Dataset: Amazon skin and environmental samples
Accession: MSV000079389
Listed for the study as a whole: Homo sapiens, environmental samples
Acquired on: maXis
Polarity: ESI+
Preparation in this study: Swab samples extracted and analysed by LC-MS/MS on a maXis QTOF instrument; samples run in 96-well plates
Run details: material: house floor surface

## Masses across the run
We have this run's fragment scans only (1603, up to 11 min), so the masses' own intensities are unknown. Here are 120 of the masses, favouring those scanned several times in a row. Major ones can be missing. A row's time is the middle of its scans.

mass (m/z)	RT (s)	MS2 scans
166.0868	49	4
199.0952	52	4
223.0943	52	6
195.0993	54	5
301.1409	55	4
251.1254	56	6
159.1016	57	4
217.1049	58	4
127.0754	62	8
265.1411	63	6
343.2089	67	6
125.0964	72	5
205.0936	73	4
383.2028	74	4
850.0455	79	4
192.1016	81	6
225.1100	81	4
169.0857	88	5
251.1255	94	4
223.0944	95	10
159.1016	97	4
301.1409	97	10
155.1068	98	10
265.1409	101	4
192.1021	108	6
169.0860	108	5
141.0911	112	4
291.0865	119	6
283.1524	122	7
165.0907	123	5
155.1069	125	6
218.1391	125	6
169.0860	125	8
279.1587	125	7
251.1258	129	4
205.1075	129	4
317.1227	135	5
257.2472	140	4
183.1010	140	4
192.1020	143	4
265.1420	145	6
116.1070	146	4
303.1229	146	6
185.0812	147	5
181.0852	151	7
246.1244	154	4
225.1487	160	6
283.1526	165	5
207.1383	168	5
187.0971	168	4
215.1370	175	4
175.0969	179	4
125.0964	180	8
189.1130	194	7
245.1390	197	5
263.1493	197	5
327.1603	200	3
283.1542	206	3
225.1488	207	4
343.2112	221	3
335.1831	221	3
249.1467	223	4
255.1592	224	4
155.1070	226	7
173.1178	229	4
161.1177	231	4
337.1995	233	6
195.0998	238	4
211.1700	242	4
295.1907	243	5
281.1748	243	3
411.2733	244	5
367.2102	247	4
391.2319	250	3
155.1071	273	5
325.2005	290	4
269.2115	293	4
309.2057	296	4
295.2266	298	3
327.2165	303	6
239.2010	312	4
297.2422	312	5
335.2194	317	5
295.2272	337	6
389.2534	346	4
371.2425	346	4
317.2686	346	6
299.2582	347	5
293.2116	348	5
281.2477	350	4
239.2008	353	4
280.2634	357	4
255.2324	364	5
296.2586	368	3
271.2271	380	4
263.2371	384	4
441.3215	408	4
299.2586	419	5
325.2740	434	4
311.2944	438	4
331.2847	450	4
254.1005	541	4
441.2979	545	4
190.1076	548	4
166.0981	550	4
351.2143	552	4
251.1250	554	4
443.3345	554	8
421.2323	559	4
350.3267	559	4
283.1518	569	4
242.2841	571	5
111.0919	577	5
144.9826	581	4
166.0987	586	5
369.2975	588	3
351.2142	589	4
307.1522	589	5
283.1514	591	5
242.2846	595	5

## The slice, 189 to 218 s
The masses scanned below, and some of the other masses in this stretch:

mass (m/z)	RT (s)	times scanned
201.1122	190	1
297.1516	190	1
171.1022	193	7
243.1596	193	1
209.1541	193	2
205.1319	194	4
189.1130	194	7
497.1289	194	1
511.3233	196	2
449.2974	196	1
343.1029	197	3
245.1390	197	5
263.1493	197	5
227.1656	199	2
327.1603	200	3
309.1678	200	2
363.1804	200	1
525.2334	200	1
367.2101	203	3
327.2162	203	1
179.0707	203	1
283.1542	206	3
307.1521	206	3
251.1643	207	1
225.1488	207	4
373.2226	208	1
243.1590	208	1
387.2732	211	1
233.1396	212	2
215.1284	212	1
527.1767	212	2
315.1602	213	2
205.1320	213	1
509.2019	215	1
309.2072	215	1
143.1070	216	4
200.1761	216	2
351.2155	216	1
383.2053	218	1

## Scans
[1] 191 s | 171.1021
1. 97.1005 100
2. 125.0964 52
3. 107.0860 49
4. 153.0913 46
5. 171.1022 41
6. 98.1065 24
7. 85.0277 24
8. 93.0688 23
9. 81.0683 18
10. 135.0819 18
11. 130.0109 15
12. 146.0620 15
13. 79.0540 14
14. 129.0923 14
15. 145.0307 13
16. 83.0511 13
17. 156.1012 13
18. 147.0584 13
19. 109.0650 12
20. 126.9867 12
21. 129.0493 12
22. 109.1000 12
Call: Ion formula C9H15O3+; adduct and structure open. Estimated probability 1.00.
Annotated peaks: 79.0540 = C6H7+ (loss of C3H8O3); 85.0277 = C4H5O2+ (loss of C5H10O); 97.1005 = C7H13+ (loss of C2H2O3); 107.0860 = C8H11+ (loss of CH2O2 + H2O); 109.0650 = C7H9O+ (loss of C2H6O2); 125.0964 = C8H13O+ (loss of CH2O2); 153.0913 = C9H13O2+ (loss of H2O); 171.1022 = C9H15O3+ (precursor)

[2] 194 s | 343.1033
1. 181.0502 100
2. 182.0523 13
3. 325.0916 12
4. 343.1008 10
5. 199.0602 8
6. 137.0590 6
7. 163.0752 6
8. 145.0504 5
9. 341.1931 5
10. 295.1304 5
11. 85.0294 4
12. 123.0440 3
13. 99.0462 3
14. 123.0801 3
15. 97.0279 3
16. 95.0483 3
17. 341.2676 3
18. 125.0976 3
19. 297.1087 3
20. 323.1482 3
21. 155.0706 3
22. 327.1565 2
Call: Ion formula C15H19O9+; adduct and structure open. Estimated probability 0.99.
Annotated peaks: 137.0590 = C8H9O2+; 145.0504 = C6H9O4+; 163.0752 = C10H11O2+; 181.0502 = C9H9O4+; 199.0602 = C9H11O5+; 325.0916 = C15H17O8+ (loss of H2O); 343.1008 = C15H19O9+ (precursor)

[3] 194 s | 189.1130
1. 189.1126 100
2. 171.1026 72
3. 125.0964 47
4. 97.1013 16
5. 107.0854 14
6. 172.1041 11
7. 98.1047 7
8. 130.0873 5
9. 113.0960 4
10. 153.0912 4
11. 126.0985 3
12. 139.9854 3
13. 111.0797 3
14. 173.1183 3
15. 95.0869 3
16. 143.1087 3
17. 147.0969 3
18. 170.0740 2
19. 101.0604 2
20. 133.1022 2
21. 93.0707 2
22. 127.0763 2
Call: [M+H]+ of C9H16O4. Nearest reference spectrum Azelaic acid, O=C(O)CCCCCCCC(=O)O; the fit is partial, so an isomer is as likely. Compound class: Lipids and lipid-like molecules > Fatty Acyls.
Annotated peaks: 93.0707 = C7H9+; 97.1013 = C7H13+ (loss of C2H4O4); 107.0854 = C8H11+; 111.0797 = C7H11O+ (loss of C2H6O3); 125.0964 = C8H13O+ (loss of CH2O2 + H2O); 153.0912 = C9H13O2+ (loss of 2 H2O); 171.1026 = C9H15O3+ (loss of H2O); 189.1126 = C9H17O4+ (precursor)

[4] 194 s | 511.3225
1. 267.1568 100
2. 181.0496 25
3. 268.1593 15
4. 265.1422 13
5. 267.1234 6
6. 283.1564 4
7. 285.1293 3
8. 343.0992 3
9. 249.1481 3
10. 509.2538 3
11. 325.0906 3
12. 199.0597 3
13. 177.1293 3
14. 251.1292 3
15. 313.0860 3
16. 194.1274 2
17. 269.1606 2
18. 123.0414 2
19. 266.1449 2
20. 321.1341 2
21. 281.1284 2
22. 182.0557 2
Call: Ion formula C26H48NaO8+; adduct and structure open. Estimated probability 0.98.
Annotated peaks: 181.0496 = C9H9O4+; 267.1234 = C14H19O5+; 267.1568 = C13H24NaO4+

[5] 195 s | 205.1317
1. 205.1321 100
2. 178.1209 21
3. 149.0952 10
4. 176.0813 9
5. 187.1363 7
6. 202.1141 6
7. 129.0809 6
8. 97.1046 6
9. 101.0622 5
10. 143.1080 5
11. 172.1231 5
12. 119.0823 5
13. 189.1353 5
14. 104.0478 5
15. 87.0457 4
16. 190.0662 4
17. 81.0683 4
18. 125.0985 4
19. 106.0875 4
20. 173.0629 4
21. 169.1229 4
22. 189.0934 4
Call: Ion formula C10H18N2NaO+; adduct and structure open. This ion alone may not settle the call.

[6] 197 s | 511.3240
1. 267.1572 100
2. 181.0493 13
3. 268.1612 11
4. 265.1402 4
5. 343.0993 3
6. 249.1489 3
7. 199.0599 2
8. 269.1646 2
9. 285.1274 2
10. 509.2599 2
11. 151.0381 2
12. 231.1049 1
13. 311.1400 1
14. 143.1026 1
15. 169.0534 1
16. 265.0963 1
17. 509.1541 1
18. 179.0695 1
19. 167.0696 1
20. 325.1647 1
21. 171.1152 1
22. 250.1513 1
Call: Ion formula C26H48NaO8+; adduct and structure open. Estimated probability 0.98.
Annotated peaks: 181.0493 = C9H9O4+; 267.1572 = C13H24NaO4+

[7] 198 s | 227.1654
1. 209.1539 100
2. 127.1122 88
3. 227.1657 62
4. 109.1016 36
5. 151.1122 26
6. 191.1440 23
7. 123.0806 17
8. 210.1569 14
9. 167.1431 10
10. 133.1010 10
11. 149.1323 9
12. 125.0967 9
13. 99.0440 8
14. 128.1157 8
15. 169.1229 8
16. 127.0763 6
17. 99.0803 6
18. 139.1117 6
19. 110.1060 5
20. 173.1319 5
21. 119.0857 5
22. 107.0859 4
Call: Ion formula C13H23O3+; adduct and structure open. Estimated probability 1.00.
Annotated peaks: 99.0440 = C5H7O2+; 99.0803 = C6H11O+; 107.0859 = C8H11+; 109.1016 = C8H13+; 119.0857 = C9H11+; 123.0806 = C8H11O+; 125.0967 = C8H13O+; 127.0763 = C7H11O2+; 127.1122 = C8H15O+; 133.1010 = C10H13+; 139.1117 = C9H15O+ (loss of C4H8O2); 149.1323 = C11H17+ (loss of C2H6O3); 151.1122 = C10H15O+ (loss of C3H8O2); 167.1431 = C11H19O+ (loss of C2H4O2); 169.1229 = C10H17O2+ (loss of C3H6O); 173.1319 = C13H17+ (loss of 3 H2O); 191.1440 = C13H19O+ (loss of 2 H2O); 209.1539 = C13H21O2+ (loss of H2O); 227.1657 = C13H23O3+ (precursor)

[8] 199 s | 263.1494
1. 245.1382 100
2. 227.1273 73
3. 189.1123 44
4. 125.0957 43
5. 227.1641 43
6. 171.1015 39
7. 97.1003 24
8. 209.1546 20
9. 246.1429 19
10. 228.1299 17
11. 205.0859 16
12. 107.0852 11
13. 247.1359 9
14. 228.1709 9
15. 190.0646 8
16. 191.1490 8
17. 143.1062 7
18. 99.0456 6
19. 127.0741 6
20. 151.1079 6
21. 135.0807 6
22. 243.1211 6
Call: C12H23O6+; most likely C12H22O6 as [M+H]+. No structure assigned. Estimated probability 0.95. Likely class: Hydroxy acids and derivatives.
Annotated peaks: 97.1003 = C7H13+; 107.0852 = C8H11+; 125.0957 = C8H13O+; 135.0807 = C9H11O+; 143.1062 = C8H15O2+; 171.1015 = C9H15O3+ (loss of C3H8O3); 189.1123 = C9H17O4+ (loss of C3H6O2); 227.1273 = C12H19O4+ (loss of 2 H2O); 245.1382 = C12H21O5+ (loss of H2O)

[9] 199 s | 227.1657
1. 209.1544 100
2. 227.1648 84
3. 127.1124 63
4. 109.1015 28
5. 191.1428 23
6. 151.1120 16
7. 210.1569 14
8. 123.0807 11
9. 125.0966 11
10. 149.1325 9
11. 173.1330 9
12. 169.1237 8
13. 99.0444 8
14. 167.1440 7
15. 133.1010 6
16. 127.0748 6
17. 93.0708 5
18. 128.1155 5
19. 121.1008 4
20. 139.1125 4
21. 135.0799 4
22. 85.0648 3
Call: Ion formula C13H23O3+; adduct and structure open. Estimated probability 1.00.
Annotated peaks: 93.0708 = C7H9+; 99.0444 = C5H7O2+; 109.1015 = C8H13+; 121.1008 = C9H13+; 123.0807 = C8H11O+; 125.0966 = C8H13O+; 127.0748 = C7H11O2+; 127.1124 = C8H15O+; 133.1010 = C10H13+; 139.1125 = C9H15O+ (loss of C4H8O2); 149.1325 = C11H17+ (loss of C2H6O3); 151.1120 = C10H15O+ (loss of C3H8O2); 167.1440 = C11H19O+ (loss of C2H4O2); 173.1330 = C13H17+ (loss of 3 H2O); 191.1428 = C13H19O+ (loss of 2 H2O); 209.1544 = C13H21O2+ (loss of H2O); 227.1648 = C13H23O3+ (precursor)

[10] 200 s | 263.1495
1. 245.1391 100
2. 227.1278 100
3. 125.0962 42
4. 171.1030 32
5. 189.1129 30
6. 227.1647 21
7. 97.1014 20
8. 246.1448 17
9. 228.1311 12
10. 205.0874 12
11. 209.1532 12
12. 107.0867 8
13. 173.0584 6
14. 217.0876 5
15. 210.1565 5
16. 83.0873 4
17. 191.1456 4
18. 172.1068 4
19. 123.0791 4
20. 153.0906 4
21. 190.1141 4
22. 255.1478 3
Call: C12H23O6+; most likely C12H22O6 as [M+H]+. No structure assigned. Estimated probability 0.97. Likely class: Hydroxy acids and derivatives.
Annotated peaks: 97.1014 = C7H13+; 125.0962 = C8H13O+; 189.1129 = C9H17O4+ (loss of C3H6O2); 227.1278 = C12H19O4+ (loss of 2 H2O); 245.1391 = C12H21O5+ (loss of H2O)

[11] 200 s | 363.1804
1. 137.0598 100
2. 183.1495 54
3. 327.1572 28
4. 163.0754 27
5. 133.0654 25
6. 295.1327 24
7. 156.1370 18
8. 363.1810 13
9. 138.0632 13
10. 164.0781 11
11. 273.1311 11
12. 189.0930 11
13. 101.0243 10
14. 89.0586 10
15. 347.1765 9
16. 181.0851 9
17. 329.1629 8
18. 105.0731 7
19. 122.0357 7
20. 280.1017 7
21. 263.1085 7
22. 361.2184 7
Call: Tentatively Secoisolariciresinol, COc1cc(CC(CO)C(CO)Cc2ccc(O)c(OC)c2)ccc1O or a related isomer (C20H26O6, [M+H]+). Estimated probability 0.52.
Annotated peaks: 101.0243 = C4H5O3+; 133.0654 = C9H9O+; 137.0598 = C8H9O2+; 163.0754 = C10H11O2+; 181.0851 = C10H13O3+; 295.1327 = C19H19O3+; 327.1572 = C20H23O4+ (loss of 2 H2O); 363.1810 = C20H27O6+ (precursor)
Chance of each structure for C20H26O6 [M+H]+: 24% Secoisolariciresinol, COc1cc(CC(CO)C(CO)Cc2ccc(O)c(OC)c2)ccc1O; 7% COc1cc(CC(CO)C(CO)Cc2ccc(O)c(CO)c2)ccc1O; 6% Tetrahydrodehydrodiconiferyl alcohol, COc1cc(CC(CO)c2cc(CCCO)cc(OC)c2O)ccc1O; 63% none of these

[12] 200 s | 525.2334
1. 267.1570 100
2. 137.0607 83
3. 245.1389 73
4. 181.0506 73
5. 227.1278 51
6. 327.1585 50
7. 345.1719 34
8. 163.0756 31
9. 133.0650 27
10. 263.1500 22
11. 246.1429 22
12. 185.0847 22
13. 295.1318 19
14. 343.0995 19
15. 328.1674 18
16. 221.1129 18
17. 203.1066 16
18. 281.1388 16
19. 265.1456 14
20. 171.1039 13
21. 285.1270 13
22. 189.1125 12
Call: Ion formula C26H37O11+; adduct and structure open. Estimated probability 0.99.
Annotated peaks: 133.0650 = C9H9O+; 137.0607 = C8H9O2+; 163.0756 = C10H11O2+; 181.0506 = C9H9O4+; 189.1125 = C9H17O4+; 203.1066 = C13H15O2+; 227.1278 = C12H19O4+; 245.1389 = C12H21O5+; 263.1500 = C12H23O6+; 281.1388 = C15H21O5+; 285.1270 = C21H17O+; 327.1585 = C20H23O4+; 328.1674 = C20H24O4+•; 345.1719 = C20H25O5+

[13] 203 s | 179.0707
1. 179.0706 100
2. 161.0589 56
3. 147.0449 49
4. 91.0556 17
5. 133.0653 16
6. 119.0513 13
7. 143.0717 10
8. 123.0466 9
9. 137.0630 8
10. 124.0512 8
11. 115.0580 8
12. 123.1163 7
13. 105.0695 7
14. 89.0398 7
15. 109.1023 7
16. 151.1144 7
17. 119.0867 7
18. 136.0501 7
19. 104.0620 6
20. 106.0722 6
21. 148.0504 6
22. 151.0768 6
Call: [M+H]+ of C10H10O3; probably Coniferyl aldehyde, COc1cc(C=CC=O)ccc1O or a near isomer.

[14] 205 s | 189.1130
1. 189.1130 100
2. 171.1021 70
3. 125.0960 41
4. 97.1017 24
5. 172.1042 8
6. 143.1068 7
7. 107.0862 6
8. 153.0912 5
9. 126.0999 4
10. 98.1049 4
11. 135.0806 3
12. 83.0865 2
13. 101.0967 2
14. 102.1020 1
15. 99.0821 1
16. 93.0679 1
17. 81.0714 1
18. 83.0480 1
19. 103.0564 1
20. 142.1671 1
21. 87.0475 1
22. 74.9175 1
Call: [M+H]+, C9H16O4, O=C(O)CCCCCCCC(=O)O, Azelaic acid [level 2]. (Lipids and lipid-like molecules / Fatty Acyls).
Annotated peaks: 83.0865 = C6H11+; 97.1017 = C7H13+ (loss of C2H4O4); 101.0967 = C6H13O+ (loss of C3H4O3); 107.0862 = C8H11+; 125.0960 = C8H13O+ (loss of CH2O2 + H2O); 135.0806 = C9H11O+ (loss of 3 H2O); 143.1068 = C8H15O2+ (loss of CH2O2); 153.0912 = C9H13O2+ (loss of 2 H2O); 171.1021 = C9H15O3+ (loss of H2O); 189.1130 = C9H17O4+ (precursor)

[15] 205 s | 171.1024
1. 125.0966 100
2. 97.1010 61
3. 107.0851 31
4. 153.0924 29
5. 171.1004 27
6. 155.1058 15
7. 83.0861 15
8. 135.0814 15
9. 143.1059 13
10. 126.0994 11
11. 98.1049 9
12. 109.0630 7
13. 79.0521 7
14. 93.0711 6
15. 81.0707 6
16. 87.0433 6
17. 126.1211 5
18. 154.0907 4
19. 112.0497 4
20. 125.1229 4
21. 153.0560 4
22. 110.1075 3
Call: Ion formula C9H15O3+; adduct and structure open. Estimated probability 0.98.
Annotated peaks: 81.0707 = C6H9+ (loss of C3H6O3); 83.0861 = C6H11+ (loss of C3H4O3); 87.0433 = C4H7O2+ (loss of C5H8O); 97.1010 = C7H13+ (loss of C2H2O3); 107.0851 = C8H11+ (loss of CH2O2 + H2O); 125.0966 = C8H13O+ (loss of CH2O2); 135.0814 = C9H11O+ (loss of 2 H2O); 143.1059 = C8H15O2+ (loss of CO); 171.1004 = C9H15O3+ (precursor)

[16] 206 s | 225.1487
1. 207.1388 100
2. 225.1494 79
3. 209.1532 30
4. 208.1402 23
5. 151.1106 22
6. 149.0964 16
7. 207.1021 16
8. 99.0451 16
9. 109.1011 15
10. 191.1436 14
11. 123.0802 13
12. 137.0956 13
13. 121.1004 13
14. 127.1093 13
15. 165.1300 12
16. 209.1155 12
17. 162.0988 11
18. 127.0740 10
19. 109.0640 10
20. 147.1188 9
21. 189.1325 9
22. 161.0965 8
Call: C13H21O3+; most likely C13H20O3 as [M+H]+. No structure assigned. Estimated probability 0.92.
Annotated peaks: 99.0451 = C5H7O2+; 109.0640 = C7H9O+; 109.1011 = C8H13+; 121.1004 = C9H13+; 123.0802 = C8H11O+; 137.0956 = C9H13O+ (loss of C4H8O2); 149.0964 = C10H13O+ (loss of C3H8O2); 161.0965 = C11H13O+; 207.1388 = C13H19O2+ (loss of H2O); 225.1494 = C13H21O3+ (precursor)

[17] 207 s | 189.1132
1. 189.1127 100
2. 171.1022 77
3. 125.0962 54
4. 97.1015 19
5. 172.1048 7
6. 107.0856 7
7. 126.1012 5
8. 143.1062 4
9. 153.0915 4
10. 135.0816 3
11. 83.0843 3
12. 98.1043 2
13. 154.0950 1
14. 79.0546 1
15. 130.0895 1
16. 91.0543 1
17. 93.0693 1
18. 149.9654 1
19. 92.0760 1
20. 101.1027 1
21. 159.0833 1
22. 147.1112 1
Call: C9H16O4, seen as [M+H]+. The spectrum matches Azelaic acid, O=C(O)CCCCCCCC(=O)O (MSI level 2). Belongs to Lipids and lipid-like molecules / Fatty Acyls.
Annotated peaks: 91.0543 = C7H7+; 93.0693 = C7H9+; 97.1015 = C7H13+ (loss of C2H4O4); 107.0856 = C8H11+; 125.0962 = C8H13O+ (loss of CH2O2 + H2O); 143.1062 = C8H15O2+ (loss of CH2O2); 153.0915 = C9H13O2+ (loss of 2 H2O); 171.1022 = C9H15O3+ (loss of H2O); 189.1127 = C9H17O4+ (precursor)

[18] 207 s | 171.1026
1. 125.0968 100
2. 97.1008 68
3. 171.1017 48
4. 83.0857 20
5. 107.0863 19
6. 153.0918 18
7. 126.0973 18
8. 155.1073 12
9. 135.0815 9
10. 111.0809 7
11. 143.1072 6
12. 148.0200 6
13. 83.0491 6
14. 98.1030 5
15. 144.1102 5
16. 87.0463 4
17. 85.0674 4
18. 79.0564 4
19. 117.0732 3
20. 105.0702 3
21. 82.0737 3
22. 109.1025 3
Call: Ion formula C9H15O3+; adduct and structure open. Estimated probability 0.98.
Annotated peaks: 83.0491 = C5H7O+ (loss of C4H8O2); 83.0857 = C6H11+ (loss of C3H4O3); 97.1008 = C7H13+ (loss of C2H2O3); 107.0863 = C8H11+ (loss of CH2O2 + H2O); 111.0809 = C7H11O+ (loss of C2H4O2); 125.0968 = C8H13O+ (loss of CH2O2); 135.0815 = C9H11O+ (loss of 2 H2O); 143.1072 = C8H15O2+ (loss of CO); 153.0918 = C9H13O2+ (loss of H2O); 171.1017 = C9H15O3+ (precursor)

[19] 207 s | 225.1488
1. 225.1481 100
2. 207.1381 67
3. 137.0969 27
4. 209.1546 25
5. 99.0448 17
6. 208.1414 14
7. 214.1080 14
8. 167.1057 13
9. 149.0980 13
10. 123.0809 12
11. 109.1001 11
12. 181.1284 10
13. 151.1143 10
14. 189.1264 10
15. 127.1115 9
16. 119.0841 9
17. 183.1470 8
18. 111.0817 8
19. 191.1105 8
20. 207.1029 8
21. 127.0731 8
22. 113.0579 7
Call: C13H21O3+; most likely C13H20O3 as [M+H]+. No structure assigned. Estimated probability 0.91.
Annotated peaks: 99.0448 = C5H7O2+; 109.1001 = C8H13+; 123.0809 = C8H11O+; 127.1115 = C8H15O+ (loss of C5H6O2); 137.0969 = C9H13O+ (loss of C4H8O2); 167.1057 = C10H15O2+ (loss of C3H6O); 189.1264 = C13H17O+ (loss of 2 H2O); 207.1381 = C13H19O2+ (loss of H2O); 225.1481 = C13H21O3+ (precursor)

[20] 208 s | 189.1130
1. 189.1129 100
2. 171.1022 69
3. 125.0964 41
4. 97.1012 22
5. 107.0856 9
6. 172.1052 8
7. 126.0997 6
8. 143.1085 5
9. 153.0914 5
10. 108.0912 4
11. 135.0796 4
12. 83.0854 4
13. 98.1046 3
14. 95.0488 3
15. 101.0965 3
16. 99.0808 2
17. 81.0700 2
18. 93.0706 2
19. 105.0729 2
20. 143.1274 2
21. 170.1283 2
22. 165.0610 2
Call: Azelaic acid, C9H16O4, [M+H]+, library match (level 2). SMILES O=C(O)CCCCCCCC(=O)O Lipid shorthand: FA 9:1;O2. Class: Fatty Acyls.
Annotated peaks: 83.0854 = C6H11+; 93.0706 = C7H9+; 97.1012 = C7H13+ (loss of C2H4O4); 101.0965 = C6H13O+ (loss of C3H4O3); 107.0856 = C8H11+; 125.0964 = C8H13O+ (loss of CH2O2 + H2O); 135.0796 = C9H11O+ (loss of 3 H2O); 153.0914 = C9H13O2+ (loss of 2 H2O); 171.1022 = C9H15O3+ (loss of H2O); 189.1129 = C9H17O4+ (precursor)

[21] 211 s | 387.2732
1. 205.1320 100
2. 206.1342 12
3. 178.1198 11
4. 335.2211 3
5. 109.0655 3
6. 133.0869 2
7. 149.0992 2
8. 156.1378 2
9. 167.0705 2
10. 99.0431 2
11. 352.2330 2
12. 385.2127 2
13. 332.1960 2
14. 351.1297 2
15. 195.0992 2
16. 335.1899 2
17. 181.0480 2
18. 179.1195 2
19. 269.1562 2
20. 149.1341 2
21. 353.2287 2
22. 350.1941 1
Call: Ion formula C20H36N4NaO2+; adduct and structure open. Estimated probability 0.98.
Annotated peaks: 178.1198 = C9H17NNaO+; 205.1320 = C10H18N2NaO+

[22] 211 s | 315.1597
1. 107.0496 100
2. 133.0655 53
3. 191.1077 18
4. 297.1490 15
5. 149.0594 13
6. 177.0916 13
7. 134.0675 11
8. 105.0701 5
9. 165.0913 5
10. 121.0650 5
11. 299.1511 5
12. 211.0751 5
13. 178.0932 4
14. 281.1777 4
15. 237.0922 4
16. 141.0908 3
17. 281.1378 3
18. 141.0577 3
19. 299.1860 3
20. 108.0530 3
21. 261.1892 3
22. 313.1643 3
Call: Ion formula C19H23O4+; adduct and structure open. Estimated probability 1.00. Likely class: Diarylheptanoids.
Annotated peaks: 105.0701 = C8H9+; 107.0496 = C7H7O+; 121.0650 = C8H9O+; 133.0655 = C9H9O+; 149.0594 = C9H9O2+; 165.0913 = C10H13O2+; 177.0916 = C11H13O2+; 191.1077 = C12H15O2+; 211.0751 = C14H11O2+; 297.1490 = C19H21O3+ (loss of H2O)

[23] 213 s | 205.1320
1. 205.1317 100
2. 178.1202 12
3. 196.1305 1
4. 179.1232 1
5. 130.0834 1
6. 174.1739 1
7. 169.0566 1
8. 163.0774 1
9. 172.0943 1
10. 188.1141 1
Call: Ion formula C10H18N2NaO+; adduct and structure open. Estimated probability 0.94.
Annotated peaks: 178.1202 = C9H17NNaO+ (loss of HCN); 205.1317 = C10H18N2NaO+ (precursor)

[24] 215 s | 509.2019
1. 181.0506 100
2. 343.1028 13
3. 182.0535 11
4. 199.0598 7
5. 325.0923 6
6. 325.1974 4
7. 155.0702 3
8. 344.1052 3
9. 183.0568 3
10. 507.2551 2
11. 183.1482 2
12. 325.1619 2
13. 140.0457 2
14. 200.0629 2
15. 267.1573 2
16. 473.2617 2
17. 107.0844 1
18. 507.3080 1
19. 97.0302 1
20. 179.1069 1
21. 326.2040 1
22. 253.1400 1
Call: C25H33O11+; most likely C25H32O11 as [M+H]+. No structure assigned. Estimated probability 0.96. Likely class: Tannins.
Annotated peaks: 181.0506 = C9H9O4+; 199.0598 = C9H11O5+; 325.0923 = C15H17O8+; 343.1028 = C15H19O9+

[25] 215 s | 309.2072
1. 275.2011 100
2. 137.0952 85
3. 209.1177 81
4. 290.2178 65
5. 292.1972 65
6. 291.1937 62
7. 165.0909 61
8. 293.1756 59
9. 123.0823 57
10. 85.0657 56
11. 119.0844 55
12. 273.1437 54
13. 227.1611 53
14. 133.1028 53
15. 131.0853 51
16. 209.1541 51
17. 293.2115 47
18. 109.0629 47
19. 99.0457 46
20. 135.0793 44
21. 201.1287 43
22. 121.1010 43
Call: Ion formula probably C18H29O4+.

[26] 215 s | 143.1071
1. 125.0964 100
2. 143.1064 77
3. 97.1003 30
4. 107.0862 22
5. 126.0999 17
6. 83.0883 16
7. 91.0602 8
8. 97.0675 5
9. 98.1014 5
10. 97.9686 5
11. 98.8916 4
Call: C8H15O2+; most likely C8H14O2 as [M+H]+. No structure assigned. Estimated probability 0.96.
Annotated peaks: 97.1003 = C7H13+ (loss of CH2O2); 107.0862 = C8H11+ (loss of 2 H2O); 125.0964 = C8H13O+ (loss of H2O); 143.1064 = C8H15O2+ (precursor)
Chance of each structure for C8H14O2 [M+H]+: 5% gamma-Octanolactone, CCCCC1CCC(=O)O1; 4% 3,6-Octanedione, CCC(=O)CCC(=O)CC; 4% 6-methylheptane-2,5-dione, CC(=O)CCC(=O)C(C)C; 3% 3-methylheptane-2,6-dione, CC(=O)CCC(C)C(C)=O; 3% 2,5-Octanedione, CCCC(=O)CCC(C)=O; 81% none of these

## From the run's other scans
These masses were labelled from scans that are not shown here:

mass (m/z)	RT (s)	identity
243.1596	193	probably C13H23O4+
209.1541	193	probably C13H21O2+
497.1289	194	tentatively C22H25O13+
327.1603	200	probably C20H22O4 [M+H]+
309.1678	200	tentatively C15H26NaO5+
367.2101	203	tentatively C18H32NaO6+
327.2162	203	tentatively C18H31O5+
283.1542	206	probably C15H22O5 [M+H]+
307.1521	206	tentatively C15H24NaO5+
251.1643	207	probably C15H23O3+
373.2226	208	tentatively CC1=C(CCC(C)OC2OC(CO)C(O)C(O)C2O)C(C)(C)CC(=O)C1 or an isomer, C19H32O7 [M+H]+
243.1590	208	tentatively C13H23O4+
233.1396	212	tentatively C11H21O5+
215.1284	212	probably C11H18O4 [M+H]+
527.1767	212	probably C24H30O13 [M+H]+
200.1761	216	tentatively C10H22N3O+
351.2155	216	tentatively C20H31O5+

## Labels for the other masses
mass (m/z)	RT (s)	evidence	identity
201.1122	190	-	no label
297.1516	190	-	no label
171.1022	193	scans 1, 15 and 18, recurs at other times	C9H15O3+ (perhaps background, or a peak's tail)
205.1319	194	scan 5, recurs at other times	probably C10H18N2NaO+ (perhaps background, or a peak's tail)
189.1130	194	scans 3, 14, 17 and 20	putatively Azelaic acid, C9H16O4 [M+H]+
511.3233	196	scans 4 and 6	C26H48NaO8+
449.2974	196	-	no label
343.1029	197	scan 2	C15H19O9+
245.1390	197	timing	probably [M+H-H2O]+ of the molecule that gives 263.1493 (C12H22O6)
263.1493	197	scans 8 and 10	probably C12H22O6 [M+H]+
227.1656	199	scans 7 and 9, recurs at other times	C13H23O3+ (perhaps background, or a peak's tail)
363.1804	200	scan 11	tentatively Secoisolariciresinol or an isomer, C20H26O6 [M+H]+
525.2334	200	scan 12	C26H37O11+
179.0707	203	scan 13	likely Coniferyl aldehyde or an isomer, C10H10O3 [M+H]+
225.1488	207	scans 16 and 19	probably C13H20O3 [M+H]+
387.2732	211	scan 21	C20H36N4NaO2+
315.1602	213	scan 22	C19H23O4+
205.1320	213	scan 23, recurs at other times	C10H18N2NaO+ (perhaps background, or a peak's tail)
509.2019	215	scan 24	probably C25H32O11 [M+H]+
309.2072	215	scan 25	tentatively C18H29O4+
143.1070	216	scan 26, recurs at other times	probably C8H14O2 [M+H]+ (perhaps background, or a peak's tail)
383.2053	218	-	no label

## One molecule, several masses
- At 197 s, 2 masses probably come from one molecule, C12H22O6: 263.1493 [M+H]+ and 245.1390 [M+H-H2O]+.